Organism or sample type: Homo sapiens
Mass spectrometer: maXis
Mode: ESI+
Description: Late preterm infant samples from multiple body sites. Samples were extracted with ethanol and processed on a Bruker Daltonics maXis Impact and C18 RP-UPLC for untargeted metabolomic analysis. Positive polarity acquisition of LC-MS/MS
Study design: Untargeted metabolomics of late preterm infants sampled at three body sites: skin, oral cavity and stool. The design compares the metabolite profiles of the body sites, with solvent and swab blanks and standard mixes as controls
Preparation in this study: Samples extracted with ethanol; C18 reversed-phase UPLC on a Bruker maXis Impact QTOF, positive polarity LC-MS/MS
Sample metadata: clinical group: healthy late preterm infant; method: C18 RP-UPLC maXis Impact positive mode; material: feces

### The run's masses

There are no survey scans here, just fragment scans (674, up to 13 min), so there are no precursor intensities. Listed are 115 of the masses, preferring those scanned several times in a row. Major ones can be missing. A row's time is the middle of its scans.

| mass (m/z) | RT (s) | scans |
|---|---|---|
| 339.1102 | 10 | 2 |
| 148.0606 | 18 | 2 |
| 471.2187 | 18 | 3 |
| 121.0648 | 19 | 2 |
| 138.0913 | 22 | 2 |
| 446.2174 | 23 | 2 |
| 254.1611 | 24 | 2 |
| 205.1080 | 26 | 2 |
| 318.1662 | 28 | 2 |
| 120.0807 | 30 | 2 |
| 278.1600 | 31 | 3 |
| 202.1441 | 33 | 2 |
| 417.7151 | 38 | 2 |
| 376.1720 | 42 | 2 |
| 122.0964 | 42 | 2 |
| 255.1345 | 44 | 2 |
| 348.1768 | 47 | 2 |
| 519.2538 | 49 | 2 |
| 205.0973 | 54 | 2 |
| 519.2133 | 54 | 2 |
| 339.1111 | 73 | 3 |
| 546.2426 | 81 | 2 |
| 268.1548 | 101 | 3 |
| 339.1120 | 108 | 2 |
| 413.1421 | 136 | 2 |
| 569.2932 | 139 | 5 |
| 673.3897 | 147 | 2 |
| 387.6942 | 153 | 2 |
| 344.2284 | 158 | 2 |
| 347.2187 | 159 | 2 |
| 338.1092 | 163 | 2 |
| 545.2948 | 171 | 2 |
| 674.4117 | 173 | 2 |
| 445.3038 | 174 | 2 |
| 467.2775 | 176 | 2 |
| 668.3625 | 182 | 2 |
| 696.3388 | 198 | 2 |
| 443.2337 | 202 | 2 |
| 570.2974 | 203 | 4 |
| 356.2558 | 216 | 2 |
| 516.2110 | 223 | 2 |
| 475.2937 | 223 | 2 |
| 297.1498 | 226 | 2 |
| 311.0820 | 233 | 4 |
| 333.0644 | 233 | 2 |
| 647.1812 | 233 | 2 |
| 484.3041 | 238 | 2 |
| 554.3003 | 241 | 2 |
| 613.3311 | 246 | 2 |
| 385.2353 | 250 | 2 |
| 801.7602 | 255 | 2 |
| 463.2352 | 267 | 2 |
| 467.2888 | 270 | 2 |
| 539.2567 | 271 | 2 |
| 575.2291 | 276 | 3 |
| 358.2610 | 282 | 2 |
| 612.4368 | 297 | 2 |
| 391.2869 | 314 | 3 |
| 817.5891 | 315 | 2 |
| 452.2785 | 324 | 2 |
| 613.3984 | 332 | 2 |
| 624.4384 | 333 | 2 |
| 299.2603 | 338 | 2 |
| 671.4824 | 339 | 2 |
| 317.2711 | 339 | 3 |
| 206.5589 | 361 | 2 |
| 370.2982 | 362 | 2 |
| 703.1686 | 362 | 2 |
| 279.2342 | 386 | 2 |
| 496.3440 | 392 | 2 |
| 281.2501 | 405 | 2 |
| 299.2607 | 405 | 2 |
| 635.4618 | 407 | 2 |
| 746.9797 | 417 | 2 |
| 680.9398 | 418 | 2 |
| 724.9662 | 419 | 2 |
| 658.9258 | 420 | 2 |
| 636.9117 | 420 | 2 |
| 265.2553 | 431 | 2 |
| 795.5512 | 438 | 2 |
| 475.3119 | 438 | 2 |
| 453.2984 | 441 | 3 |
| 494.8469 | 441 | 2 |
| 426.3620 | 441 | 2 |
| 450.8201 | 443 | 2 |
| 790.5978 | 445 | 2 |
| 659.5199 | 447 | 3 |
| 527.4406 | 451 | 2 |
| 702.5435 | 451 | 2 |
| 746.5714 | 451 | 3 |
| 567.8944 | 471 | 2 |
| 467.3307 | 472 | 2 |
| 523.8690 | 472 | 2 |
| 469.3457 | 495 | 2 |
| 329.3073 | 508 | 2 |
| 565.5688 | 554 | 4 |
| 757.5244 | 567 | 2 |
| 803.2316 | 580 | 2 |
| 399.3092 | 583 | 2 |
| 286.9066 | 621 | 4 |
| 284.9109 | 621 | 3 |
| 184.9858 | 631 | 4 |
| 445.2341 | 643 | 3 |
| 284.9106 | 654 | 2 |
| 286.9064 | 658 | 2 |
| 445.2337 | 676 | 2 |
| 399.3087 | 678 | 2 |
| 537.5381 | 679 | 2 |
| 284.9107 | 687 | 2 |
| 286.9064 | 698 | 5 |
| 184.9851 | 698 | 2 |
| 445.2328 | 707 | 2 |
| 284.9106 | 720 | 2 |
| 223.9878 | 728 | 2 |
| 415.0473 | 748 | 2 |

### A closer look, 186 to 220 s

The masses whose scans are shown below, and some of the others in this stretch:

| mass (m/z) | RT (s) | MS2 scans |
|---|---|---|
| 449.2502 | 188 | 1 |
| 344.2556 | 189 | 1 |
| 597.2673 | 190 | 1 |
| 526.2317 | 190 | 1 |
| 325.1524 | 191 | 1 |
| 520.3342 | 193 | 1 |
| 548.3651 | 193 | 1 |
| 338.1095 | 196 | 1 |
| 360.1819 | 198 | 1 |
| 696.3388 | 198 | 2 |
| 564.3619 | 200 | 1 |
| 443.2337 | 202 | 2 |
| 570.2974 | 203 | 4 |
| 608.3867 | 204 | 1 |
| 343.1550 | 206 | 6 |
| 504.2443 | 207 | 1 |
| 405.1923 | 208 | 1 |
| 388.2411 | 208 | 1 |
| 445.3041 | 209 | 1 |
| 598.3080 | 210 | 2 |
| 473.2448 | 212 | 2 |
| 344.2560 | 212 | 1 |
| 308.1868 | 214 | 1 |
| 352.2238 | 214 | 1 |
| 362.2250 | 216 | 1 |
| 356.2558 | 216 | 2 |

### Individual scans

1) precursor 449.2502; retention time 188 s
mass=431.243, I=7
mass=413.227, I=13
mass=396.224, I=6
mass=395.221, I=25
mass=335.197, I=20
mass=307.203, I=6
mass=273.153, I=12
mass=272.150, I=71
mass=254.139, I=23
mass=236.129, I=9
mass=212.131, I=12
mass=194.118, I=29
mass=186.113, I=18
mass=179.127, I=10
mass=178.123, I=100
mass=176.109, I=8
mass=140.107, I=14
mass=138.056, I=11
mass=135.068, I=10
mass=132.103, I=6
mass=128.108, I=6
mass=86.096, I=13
Ion C20H37N2O9+, likely [M+H]+ of C20H36N2O9; structure open. (p = 0.88).
Fragment ions: 86.096 C5H12N+; 128.108 C7H14NO+; 132.103 C6H14NO2+; 138.056 C7H8NO2+; 140.107 C8H14NO+; 176.109 C11H14NO+; 178.123 C11H16NO+; 186.113 C9H16NO3+; 194.118 C11H16NO2+; 212.131 C11H18NO3+; 236.129 C13H18NO3+; 254.139 C13H20NO4+ loss of C7H17NO5; 272.150 C13H22NO5+ loss of C7H15NO4; 307.203 C17H27N2O3+; 335.197 C18H27N2O4+; 395.221 C20H31N2O6+ loss of 3 H2O; 413.227 C20H33N2O7+ loss of 2 H2O; 431.243 C20H35N2O8+ loss of H2O

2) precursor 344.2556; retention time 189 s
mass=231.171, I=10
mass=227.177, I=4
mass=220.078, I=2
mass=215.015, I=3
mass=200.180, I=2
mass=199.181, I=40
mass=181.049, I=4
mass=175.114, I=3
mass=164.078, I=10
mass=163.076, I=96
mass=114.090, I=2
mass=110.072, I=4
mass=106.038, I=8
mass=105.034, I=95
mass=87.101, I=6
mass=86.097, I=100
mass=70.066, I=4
Ion C17H34N3O4+, likely [M+H]+ of C17H33N3O4; structure open. (p = 1.00).
Fragment ions: 86.097 C5H12N+; 105.034 C7H5O+; 163.076 C10H11O2+; 181.049 C9H9O4+; 199.181 C11H23N2O+ loss of C6H11NO3; 227.177 C12H23N2O2+ loss of C5H11NO2; 231.171 C11H23N2O3+ loss of C6H11NO
Structure candidates for C17H33N3O4 [M+H]+, most likely first: Leu-Leu-Val, CC(C)CC(N)C(=O)NC(CC(C)C)C(=O)NC(C(=O)O)C(C)C (6%); Ile-Leu-Val, CCC(C)C(N)C(=O)NC(CC(C)C)C(=O)NC(C(=O)O)C(C)C (3%); Leu-Ile-Val, CCC(C)C(NC(=O)C(N)CC(C)C)C(=O)NC(C(=O)O)C(C)C (3%); none of these (88%)

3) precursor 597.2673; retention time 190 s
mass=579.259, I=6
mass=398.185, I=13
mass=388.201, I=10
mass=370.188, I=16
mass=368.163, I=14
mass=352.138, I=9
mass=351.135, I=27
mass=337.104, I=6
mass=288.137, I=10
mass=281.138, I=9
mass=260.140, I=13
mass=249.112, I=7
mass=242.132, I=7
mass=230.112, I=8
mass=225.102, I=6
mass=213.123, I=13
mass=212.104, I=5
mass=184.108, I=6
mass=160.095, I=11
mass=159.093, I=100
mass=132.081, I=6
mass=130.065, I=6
Ion C29H37N6O8+, likely [M+H]+ of C29H36N6O8; structure open. (p = 0.98).
Fragment ions: 130.065 C9H8N+; 132.081 C9H10N+; 159.093 C10H11N2+; 184.108 C8H14N3O2+; 212.104 C9H14N3O3+; 242.132 C14H16N3O+; 579.259 C29H35N6O7+ loss of H2O
Structure candidates for C29H36N6O8 [M+H]+, most likely first: CC(N)C(=O)NCC(=O)NC(C(=O)NC(Cc1c[nH]c2ccccc12)C(=O)NC(Cc1ccc(O)cc1)C(=O)O)C(C)O (in silico) (12%); none of these (88%)

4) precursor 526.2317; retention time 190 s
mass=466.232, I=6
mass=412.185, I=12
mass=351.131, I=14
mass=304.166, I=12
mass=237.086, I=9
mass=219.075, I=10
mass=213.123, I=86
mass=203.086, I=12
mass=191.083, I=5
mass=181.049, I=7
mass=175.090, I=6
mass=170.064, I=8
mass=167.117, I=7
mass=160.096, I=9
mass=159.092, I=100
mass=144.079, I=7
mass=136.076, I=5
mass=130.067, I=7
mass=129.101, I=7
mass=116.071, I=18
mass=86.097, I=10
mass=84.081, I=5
Ion C26H32N5O7+, likely [M+H]+ of C26H31N5O7; structure open. A better scan would help confirm this. (p = 0.89).
Fragment ions: 84.081 C5H10N+; 86.097 C5H12N+; 116.071 C5H10NO2+; 130.067 C9H8N+; 136.076 C8H10NO+; 159.092 C10H11N2+; 191.083 C10H11N2O2+; 203.086 C16H11+; 351.131 C15H19N4O6+ loss of C11H13NO
Structure candidates for C26H31N5O7 [M+H]+, most likely first: CC(O)C(NC(=O)CN)C(=O)NC(Cc1c[nH]c2ccccc12)C(=O)NC(Cc1ccc(O)cc1)C(=O)O (in silico) (15%); none of these (85%)

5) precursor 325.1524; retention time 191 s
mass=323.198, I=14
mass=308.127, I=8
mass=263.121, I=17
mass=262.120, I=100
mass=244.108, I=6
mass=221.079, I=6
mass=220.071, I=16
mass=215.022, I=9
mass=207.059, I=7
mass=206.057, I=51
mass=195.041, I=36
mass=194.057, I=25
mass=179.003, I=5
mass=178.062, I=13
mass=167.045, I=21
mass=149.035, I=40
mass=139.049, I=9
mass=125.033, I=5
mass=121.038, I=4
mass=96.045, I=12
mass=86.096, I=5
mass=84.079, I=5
Ion formula C14H21N4O5+; adduct and structure open. (p = 0.97).
Fragment ions: 86.096 C5H12N+; 96.045 C5H6NO+; 139.049 C6H7N2O2+ loss of C8H14N2O3; 149.035 C7H5N2O2+ loss of C7H16N2O3; 167.045 C7H7N2O3+ loss of C7H14N2O2; 178.062 C8H8N3O2+ loss of C6H13NO3; 194.057 C8H8N3O3+ loss of C6H13NO2; 195.041 C8H7N2O4+ loss of C6H14N2O; 206.057 C9H8N3O3+ loss of C5H13NO2; 220.071 C10H10N3O3+ loss of C4H11NO2; 244.108 C13H14N3O2+; 262.120 C13H16N3O3+ loss of CH5NO2; 308.127 C14H18N3O5+ loss of NH3

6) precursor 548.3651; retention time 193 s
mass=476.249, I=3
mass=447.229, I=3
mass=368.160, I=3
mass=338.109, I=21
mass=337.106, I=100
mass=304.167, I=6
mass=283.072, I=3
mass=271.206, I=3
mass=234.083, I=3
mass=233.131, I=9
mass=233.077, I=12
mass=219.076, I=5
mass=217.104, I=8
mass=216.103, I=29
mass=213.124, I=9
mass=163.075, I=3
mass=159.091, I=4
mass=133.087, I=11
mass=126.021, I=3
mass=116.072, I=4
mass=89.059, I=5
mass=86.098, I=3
Best ion formula, uncertain: C24H54NO12+. A better scan would help confirm this. Much of the strong signal is not assigned to this ion.

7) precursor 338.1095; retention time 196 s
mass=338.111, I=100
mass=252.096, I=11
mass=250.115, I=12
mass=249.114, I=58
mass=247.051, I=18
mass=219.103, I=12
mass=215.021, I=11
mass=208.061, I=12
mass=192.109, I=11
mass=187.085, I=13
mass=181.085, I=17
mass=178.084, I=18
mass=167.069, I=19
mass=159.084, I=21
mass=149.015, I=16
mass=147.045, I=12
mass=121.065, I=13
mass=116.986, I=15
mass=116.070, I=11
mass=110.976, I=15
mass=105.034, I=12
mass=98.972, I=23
Best ion formula, uncertain: C18H18NaO5+. What was isolated is the M+1 isotope of that ion.

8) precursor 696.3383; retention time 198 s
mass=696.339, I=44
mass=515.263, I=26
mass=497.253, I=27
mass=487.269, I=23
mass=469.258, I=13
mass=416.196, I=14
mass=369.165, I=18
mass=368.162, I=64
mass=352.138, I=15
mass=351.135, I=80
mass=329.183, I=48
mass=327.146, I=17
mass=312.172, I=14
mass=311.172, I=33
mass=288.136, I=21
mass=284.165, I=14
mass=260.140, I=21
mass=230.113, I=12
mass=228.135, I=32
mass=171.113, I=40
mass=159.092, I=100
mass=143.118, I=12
[M+H]+ of C34H45N7O9; a weak lead is CC(NC(=O)C(N)C(C)C)C(=O)NCC(=O)NC(C(=O)NC(Cc1c[nH]c2ccccc12)C(=O)NC(Cc1ccc(O)cc1)C(=O)O)C(C)O or something close to it. (p = 0.52).
Fragment ions: 143.118 C7H15N2O+; 159.092 C10H11N2+; 171.113 C8H15N2O2+; 228.135 C10H18N3O3+; 312.172 C18H22N3O2+; 696.339 precursor
Structure candidates for C34H45N7O9 [M+H]+, most likely first: CC(NC(=O)C(N)C(C)C)C(=O)NCC(=O)NC(C(=O)NC(Cc1c[nH]c2ccccc12)C(=O)NC(Cc1ccc(O)cc1)C(=O)O)C(C)O (41%); none of these (59%)

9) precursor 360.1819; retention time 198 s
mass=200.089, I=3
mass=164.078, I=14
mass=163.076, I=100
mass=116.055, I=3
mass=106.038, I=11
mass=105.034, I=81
[M+NH4]+ of C20H22O5; best candidate, uncertain: Di(propylene glycol) dibenzoate, CC(COCC(C)OC(=O)c1ccccc1)OC(=O)c1ccccc1. (p = 0.63). Likely class: Benzene and substituted derivatives.
Fragment ions: 105.034 C7H5O+; 163.076 C10H11O2+ loss of C10H15NO3
Structure candidates for C20H22O5 [M+NH4]+, most likely first: Di(propylene glycol) dibenzoate, CC(COCC(C)OC(=O)c1ccccc1)OC(=O)c1ccccc1 (63%); 2-(2-benzoyloxypropoxy)propyl benzoate, CC(COC(=O)c1ccccc1)OCC(C)OC(=O)c1ccccc1 (14%); 2-(1-benzoyloxypropan-2-yloxy)propyl benzoate, CC(COC(=O)c1ccccc1)OC(C)COC(=O)c1ccccc1 (6%); 3-(3-benzoyloxypropoxy)propyl benzoate, O=C(OCCCOCCCOC(=O)c1ccccc1)c1ccccc1 (4%); none of these (13%)

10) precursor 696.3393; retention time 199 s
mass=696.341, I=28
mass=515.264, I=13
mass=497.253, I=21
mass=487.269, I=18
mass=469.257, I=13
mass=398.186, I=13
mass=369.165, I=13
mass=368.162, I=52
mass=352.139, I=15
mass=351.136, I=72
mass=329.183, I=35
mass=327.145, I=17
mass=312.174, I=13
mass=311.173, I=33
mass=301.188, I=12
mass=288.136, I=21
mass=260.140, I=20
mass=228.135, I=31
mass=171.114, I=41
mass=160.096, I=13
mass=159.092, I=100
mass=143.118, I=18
[M+H]+ of C34H45N7O9; a weak lead is CC(NC(=O)C(N)C(C)C)C(=O)NCC(=O)NC(C(=O)NC(Cc1c[nH]c2ccccc12)C(=O)NC(Cc1ccc(O)cc1)C(=O)O)C(C)O or something close to it. (p = 0.52). Likely class: Polypeptides.
Fragment ions: 143.118 C7H15N2O+; 159.092 C10H11N2+; 171.114 C8H15N2O2+; 228.135 C10H18N3O3+; 260.140 C14H18N3O2+; 288.136 C15H18N3O3+; 301.188 C13H25N4O4+; 696.341 precursor
Structure candidates for C34H45N7O9 [M+H]+, most likely first: CC(NC(=O)C(N)C(C)C)C(=O)NCC(=O)NC(C(=O)NC(Cc1c[nH]c2ccccc12)C(=O)NC(Cc1ccc(O)cc1)C(=O)O)C(C)O (41%); none of these (59%)

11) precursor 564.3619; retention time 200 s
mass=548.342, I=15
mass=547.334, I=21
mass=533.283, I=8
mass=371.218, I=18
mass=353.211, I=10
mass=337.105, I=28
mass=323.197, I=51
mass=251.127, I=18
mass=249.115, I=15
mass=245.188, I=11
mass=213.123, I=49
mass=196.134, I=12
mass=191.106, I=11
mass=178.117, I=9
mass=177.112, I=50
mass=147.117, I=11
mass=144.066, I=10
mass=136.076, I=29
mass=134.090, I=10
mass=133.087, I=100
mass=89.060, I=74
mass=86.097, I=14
Best ion formula, uncertain: C24H54NO13+. (p = 0.82). Likely class: Organooxygen compounds.
Fragment ions: 89.060 C4H9O2+; 133.087 C6H13O3+; 147.117 C11H15+; 177.112 C8H17O4+; 191.106 C12H15O2+; 196.134 C11H18NO2+; 249.115 C14H17O4+; 251.127 C14H19O4+; 547.334 C24H51O13+ loss of NH3

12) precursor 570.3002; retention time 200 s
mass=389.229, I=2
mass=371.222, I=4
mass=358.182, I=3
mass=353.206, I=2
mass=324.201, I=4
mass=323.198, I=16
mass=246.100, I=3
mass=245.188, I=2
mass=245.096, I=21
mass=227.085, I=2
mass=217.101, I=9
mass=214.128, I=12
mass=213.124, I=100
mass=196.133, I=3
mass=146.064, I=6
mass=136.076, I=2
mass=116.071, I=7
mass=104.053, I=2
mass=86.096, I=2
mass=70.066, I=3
Ion C26H44N5O7S+, likely [M+H]+ of C26H43N5O7S; structure open. A better scan would help confirm this. (p = 0.75).
Fragment ions: 116.071 C5H10NO2+; 146.064 C6H12NOS+; 213.124 C10H17N2O3+

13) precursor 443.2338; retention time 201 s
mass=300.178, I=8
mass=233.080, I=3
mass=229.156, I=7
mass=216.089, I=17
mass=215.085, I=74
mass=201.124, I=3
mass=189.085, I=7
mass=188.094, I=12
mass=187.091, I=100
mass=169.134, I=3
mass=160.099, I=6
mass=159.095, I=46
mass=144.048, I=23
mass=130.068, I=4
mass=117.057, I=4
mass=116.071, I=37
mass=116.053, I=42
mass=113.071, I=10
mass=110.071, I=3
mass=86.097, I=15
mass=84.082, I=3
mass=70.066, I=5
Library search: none. No formula scored well. Low-mass fragments fit 116.071 C5H10NO2+, 86.097 C5H12N+, 70.066 C4H8N+.

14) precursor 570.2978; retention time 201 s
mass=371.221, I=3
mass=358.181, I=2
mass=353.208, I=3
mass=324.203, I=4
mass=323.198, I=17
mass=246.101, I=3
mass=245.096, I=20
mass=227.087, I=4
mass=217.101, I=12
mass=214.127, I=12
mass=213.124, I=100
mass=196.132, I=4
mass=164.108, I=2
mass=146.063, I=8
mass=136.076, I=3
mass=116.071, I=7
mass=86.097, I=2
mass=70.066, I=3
Ion C26H44N5O7S+, likely [M+H]+ of C26H43N5O7S; structure open. (p = 0.80).
Fragment ions: 116.071 C5H10NO2+; 146.063 C6H12NOS+; 213.124 C10H17N2O3+

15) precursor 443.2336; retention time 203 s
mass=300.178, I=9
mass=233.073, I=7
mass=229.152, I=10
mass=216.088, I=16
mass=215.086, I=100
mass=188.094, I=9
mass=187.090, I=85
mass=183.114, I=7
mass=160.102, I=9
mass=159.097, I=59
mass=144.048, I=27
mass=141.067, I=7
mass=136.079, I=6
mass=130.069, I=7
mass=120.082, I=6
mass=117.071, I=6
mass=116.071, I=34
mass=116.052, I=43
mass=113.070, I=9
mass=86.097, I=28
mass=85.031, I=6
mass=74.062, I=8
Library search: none. No formula scored well. Low-mass fragments fit 116.071 C5H10NO2+, 86.097 C5H12N+, 85.031 C4H5O2+, 74.062 C3H8NO+.

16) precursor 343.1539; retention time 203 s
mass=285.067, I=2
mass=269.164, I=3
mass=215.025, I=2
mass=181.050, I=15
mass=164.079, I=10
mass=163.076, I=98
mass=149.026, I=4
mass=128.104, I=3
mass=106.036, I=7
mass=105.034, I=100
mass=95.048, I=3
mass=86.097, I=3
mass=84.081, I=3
[M+H]+ of C20H22O5; best candidate, uncertain: Di(propylene glycol) dibenzoate, CC(COCC(C)OC(=O)c1ccccc1)OC(=O)c1ccccc1. (p = 0.60). Likely class: Benzene and substituted derivatives.
Fragment ions: 105.034 C7H5O+; 149.026 C8H5O3+ loss of C12H18O2; 163.076 C10H11O2+ loss of C10H12O3; 181.050 C9H9O4+ loss of C11H14O
Structure candidates for C20H22O5 [M+H]+, most likely first: Di(propylene glycol) dibenzoate, CC(COCC(C)OC(=O)c1ccccc1)OC(=O)c1ccccc1 (60%); 2-(2-benzoyloxypropoxy)propyl benzoate, CC(COC(=O)c1ccccc1)OCC(C)OC(=O)c1ccccc1 (11%); 3-(3-benzoyloxypropoxy)propyl benzoate, O=C(OCCCOCCCOC(=O)c1ccccc1)c1ccccc1 (10%); 2-(1-benzoyloxypropan-2-yloxy)propyl benzoate, CC(COC(=O)c1ccccc1)OC(C)COC(=O)c1ccccc1 (9%); none of these (10%)

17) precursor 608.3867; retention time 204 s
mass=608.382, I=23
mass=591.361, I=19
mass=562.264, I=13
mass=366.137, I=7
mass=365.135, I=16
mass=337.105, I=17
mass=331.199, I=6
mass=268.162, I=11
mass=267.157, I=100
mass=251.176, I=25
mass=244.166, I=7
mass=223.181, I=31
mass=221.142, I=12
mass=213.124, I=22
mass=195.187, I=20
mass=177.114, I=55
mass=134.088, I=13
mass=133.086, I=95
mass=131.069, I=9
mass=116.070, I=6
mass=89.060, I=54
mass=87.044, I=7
Ion formula C26H58NO14+; adduct and structure open. (p = 1.00). Likely class: Organooxygen compounds.
Fragment ions: 87.044 C4H7O2+; 89.060 C4H9O2+; 131.069 C6H11O3+; 133.086 C6H13O3+; 177.114 C8H17O4+; 267.157 C15H23O4+; 365.135 C11H25O13+; 591.361 C26H55O14+ loss of NH3; 608.382 precursor

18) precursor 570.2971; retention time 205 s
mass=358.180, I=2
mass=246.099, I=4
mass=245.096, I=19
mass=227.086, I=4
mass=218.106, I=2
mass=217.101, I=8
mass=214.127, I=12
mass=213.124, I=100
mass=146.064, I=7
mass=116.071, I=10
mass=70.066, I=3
Best ion formula, uncertain: C26H44N5O7S+. A better scan would help confirm this. (p = 0.79).
Fragment ions: 116.071 C5H10NO2+; 146.064 C6H12NOS+; 213.124 C10H17N2O3+

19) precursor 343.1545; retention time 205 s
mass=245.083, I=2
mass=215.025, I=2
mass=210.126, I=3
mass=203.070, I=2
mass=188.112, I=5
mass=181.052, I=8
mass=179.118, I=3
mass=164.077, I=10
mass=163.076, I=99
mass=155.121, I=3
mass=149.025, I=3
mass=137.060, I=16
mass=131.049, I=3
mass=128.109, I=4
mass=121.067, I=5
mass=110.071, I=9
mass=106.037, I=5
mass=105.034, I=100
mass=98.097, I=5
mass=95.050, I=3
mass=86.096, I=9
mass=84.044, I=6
[M+H]+ of C20H22O5; best candidate, uncertain: Di(propylene glycol) dibenzoate, CC(COCC(C)OC(=O)c1ccccc1)OC(=O)c1ccccc1. (p = 0.58).
Fragment ions: 105.034 C7H5O+; 121.067 C8H9O+; 137.060 C8H9O2+; 163.076 C10H11O2+ loss of C10H12O3; 181.052 C9H9O4+ loss of C11H14O
Structure candidates for C20H22O5 [M+H]+, most likely first: Di(propylene glycol) dibenzoate, CC(COCC(C)OC(=O)c1ccccc1)OC(=O)c1ccccc1 (58%); 2-(2-benzoyloxypropoxy)propyl benzoate, CC(COC(=O)c1ccccc1)OCC(C)OC(=O)c1ccccc1 (11%); 3-(3-benzoyloxypropoxy)propyl benzoate, O=C(OCCCOCCCOC(=O)c1ccccc1)c1ccccc1 (10%); 2-(1-benzoyloxypropan-2-yloxy)propyl benzoate, CC(COC(=O)c1ccccc1)OC(C)COC(=O)c1ccccc1 (9%); none of these (12%)

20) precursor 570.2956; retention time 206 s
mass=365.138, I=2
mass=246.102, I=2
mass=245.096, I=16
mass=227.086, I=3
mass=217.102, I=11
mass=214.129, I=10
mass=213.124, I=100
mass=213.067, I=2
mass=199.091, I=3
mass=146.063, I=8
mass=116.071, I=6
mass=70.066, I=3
Best ion formula, uncertain: C26H44N5O7S+. (p = 0.81).
Fragment ions: 116.071 C5H10NO2+; 146.063 C6H12NOS+; 213.124 C10H17N2O3+

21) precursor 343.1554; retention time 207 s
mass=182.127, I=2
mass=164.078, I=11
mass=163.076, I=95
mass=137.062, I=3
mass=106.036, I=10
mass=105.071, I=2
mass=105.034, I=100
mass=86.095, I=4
[M+H]+ of C20H22O5; best candidate, uncertain: Di(propylene glycol) dibenzoate, CC(COCC(C)OC(=O)c1ccccc1)OC(=O)c1ccccc1. (p = 0.61). Likely class: Benzene and substituted derivatives.
Fragment ions: 105.034 C7H5O+; 163.076 C10H11O2+ loss of C10H12O3
Structure candidates for C20H22O5 [M+H]+, most likely first: Di(propylene glycol) dibenzoate, CC(COCC(C)OC(=O)c1ccccc1)OC(=O)c1ccccc1 (61%); 2-(2-benzoyloxypropoxy)propyl benzoate, CC(COC(=O)c1ccccc1)OCC(C)OC(=O)c1ccccc1 (11%); 3-(3-benzoyloxypropoxy)propyl benzoate, O=C(OCCCOCCCOC(=O)c1ccccc1)c1ccccc1 (10%); 2-(1-benzoyloxypropan-2-yloxy)propyl benzoate, CC(COC(=O)c1ccccc1)OC(C)COC(=O)c1ccccc1 (9%); none of these (9%)

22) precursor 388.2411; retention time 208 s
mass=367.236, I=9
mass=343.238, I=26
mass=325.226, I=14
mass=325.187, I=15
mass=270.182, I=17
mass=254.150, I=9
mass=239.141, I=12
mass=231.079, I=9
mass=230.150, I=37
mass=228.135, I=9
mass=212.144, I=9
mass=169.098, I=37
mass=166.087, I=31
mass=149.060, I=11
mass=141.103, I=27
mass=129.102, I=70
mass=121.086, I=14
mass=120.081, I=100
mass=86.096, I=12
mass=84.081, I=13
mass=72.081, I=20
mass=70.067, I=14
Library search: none. No formula scored well. Low-mass fragments fit 86.096 C5H12N+, 84.081 C5H10N+, 72.081 C4H10N+, 70.067 C4H8N+.

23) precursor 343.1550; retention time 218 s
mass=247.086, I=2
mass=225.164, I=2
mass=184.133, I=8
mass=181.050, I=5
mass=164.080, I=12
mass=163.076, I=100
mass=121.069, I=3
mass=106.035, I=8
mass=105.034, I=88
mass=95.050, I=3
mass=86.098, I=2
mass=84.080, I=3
[M+H]+ of C20H22O5; best candidate, uncertain: Di(propylene glycol) dibenzoate, CC(COCC(C)OC(=O)c1ccccc1)OC(=O)c1ccccc1. (p = 0.60).
Fragment ions: 105.034 C7H5O+; 163.076 C10H11O2+ loss of C10H12O3; 181.050 C9H9O4+ loss of C11H14O
Structure candidates for C20H22O5 [M+H]+, most likely first: Di(propylene glycol) dibenzoate, CC(COCC(C)OC(=O)c1ccccc1)OC(=O)c1ccccc1 (60%); 2-(2-benzoyloxypropoxy)propyl benzoate, CC(COC(=O)c1ccccc1)OCC(C)OC(=O)c1ccccc1 (11%); 3-(3-benzoyloxypropoxy)propyl benzoate, O=C(OCCCOCCCOC(=O)c1ccccc1)c1ccccc1 (10%); 2-(1-benzoyloxypropan-2-yloxy)propyl benzoate, CC(COC(=O)c1ccccc1)OC(C)COC(=O)c1ccccc1 (9%); none of these (10%)

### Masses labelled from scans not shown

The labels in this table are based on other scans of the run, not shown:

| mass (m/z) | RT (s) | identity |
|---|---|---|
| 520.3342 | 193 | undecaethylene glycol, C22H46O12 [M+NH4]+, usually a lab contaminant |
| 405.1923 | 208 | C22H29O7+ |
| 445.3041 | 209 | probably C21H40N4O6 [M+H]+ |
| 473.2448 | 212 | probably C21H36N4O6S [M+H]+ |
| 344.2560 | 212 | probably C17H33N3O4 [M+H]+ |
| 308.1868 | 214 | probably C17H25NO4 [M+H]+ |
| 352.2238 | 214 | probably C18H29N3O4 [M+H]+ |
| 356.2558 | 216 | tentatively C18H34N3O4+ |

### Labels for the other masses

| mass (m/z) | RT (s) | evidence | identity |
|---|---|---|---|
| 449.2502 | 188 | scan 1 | probably C20H36N2O9 [M+H]+ |
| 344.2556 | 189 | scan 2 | probably C17H33N3O4 [M+H]+ |
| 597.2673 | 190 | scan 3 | probably C29H36N6O8 [M+H]+ |
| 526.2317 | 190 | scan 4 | probably C26H31N5O7 [M+H]+ |
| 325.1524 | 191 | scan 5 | C14H21N4O5+ |
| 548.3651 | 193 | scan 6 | tentatively C24H54NO12+ (the spectrum may be mixed) |
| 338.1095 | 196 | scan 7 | perhaps an isotope peak of C18H18NaO5+ |
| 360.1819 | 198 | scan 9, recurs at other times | tentatively Di(propylene glycol) dibenzoate, C20H22O5 [M+NH4]+, usually a lab contaminant (perhaps background, or a peak's tail) |
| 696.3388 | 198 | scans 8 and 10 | tentatively CC(NC(=O)C(N)C(C)C)C(=O)NCC(=O)NC(C(=O)NC(Cc1c[nH]c2ccccc12)C(=O)NC(Cc1ccc(O)cc1)C(=O)O)C(C)O or an isomer, C34H45N7O9 [M+H]+ |
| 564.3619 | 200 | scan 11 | tentatively C24H54NO13+ |
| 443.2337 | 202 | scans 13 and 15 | unassigned |
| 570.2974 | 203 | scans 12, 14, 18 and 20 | probably C26H43N5O7S [M+H]+ |
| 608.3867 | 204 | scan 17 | C26H58NO14+ |
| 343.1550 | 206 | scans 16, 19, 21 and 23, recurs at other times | tentatively Di(propylene glycol) dibenzoate, C20H22O5 [M+H]+, usually a lab contaminant (perhaps background, or a peak's tail) |
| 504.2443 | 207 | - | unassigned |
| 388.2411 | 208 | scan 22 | unassigned |
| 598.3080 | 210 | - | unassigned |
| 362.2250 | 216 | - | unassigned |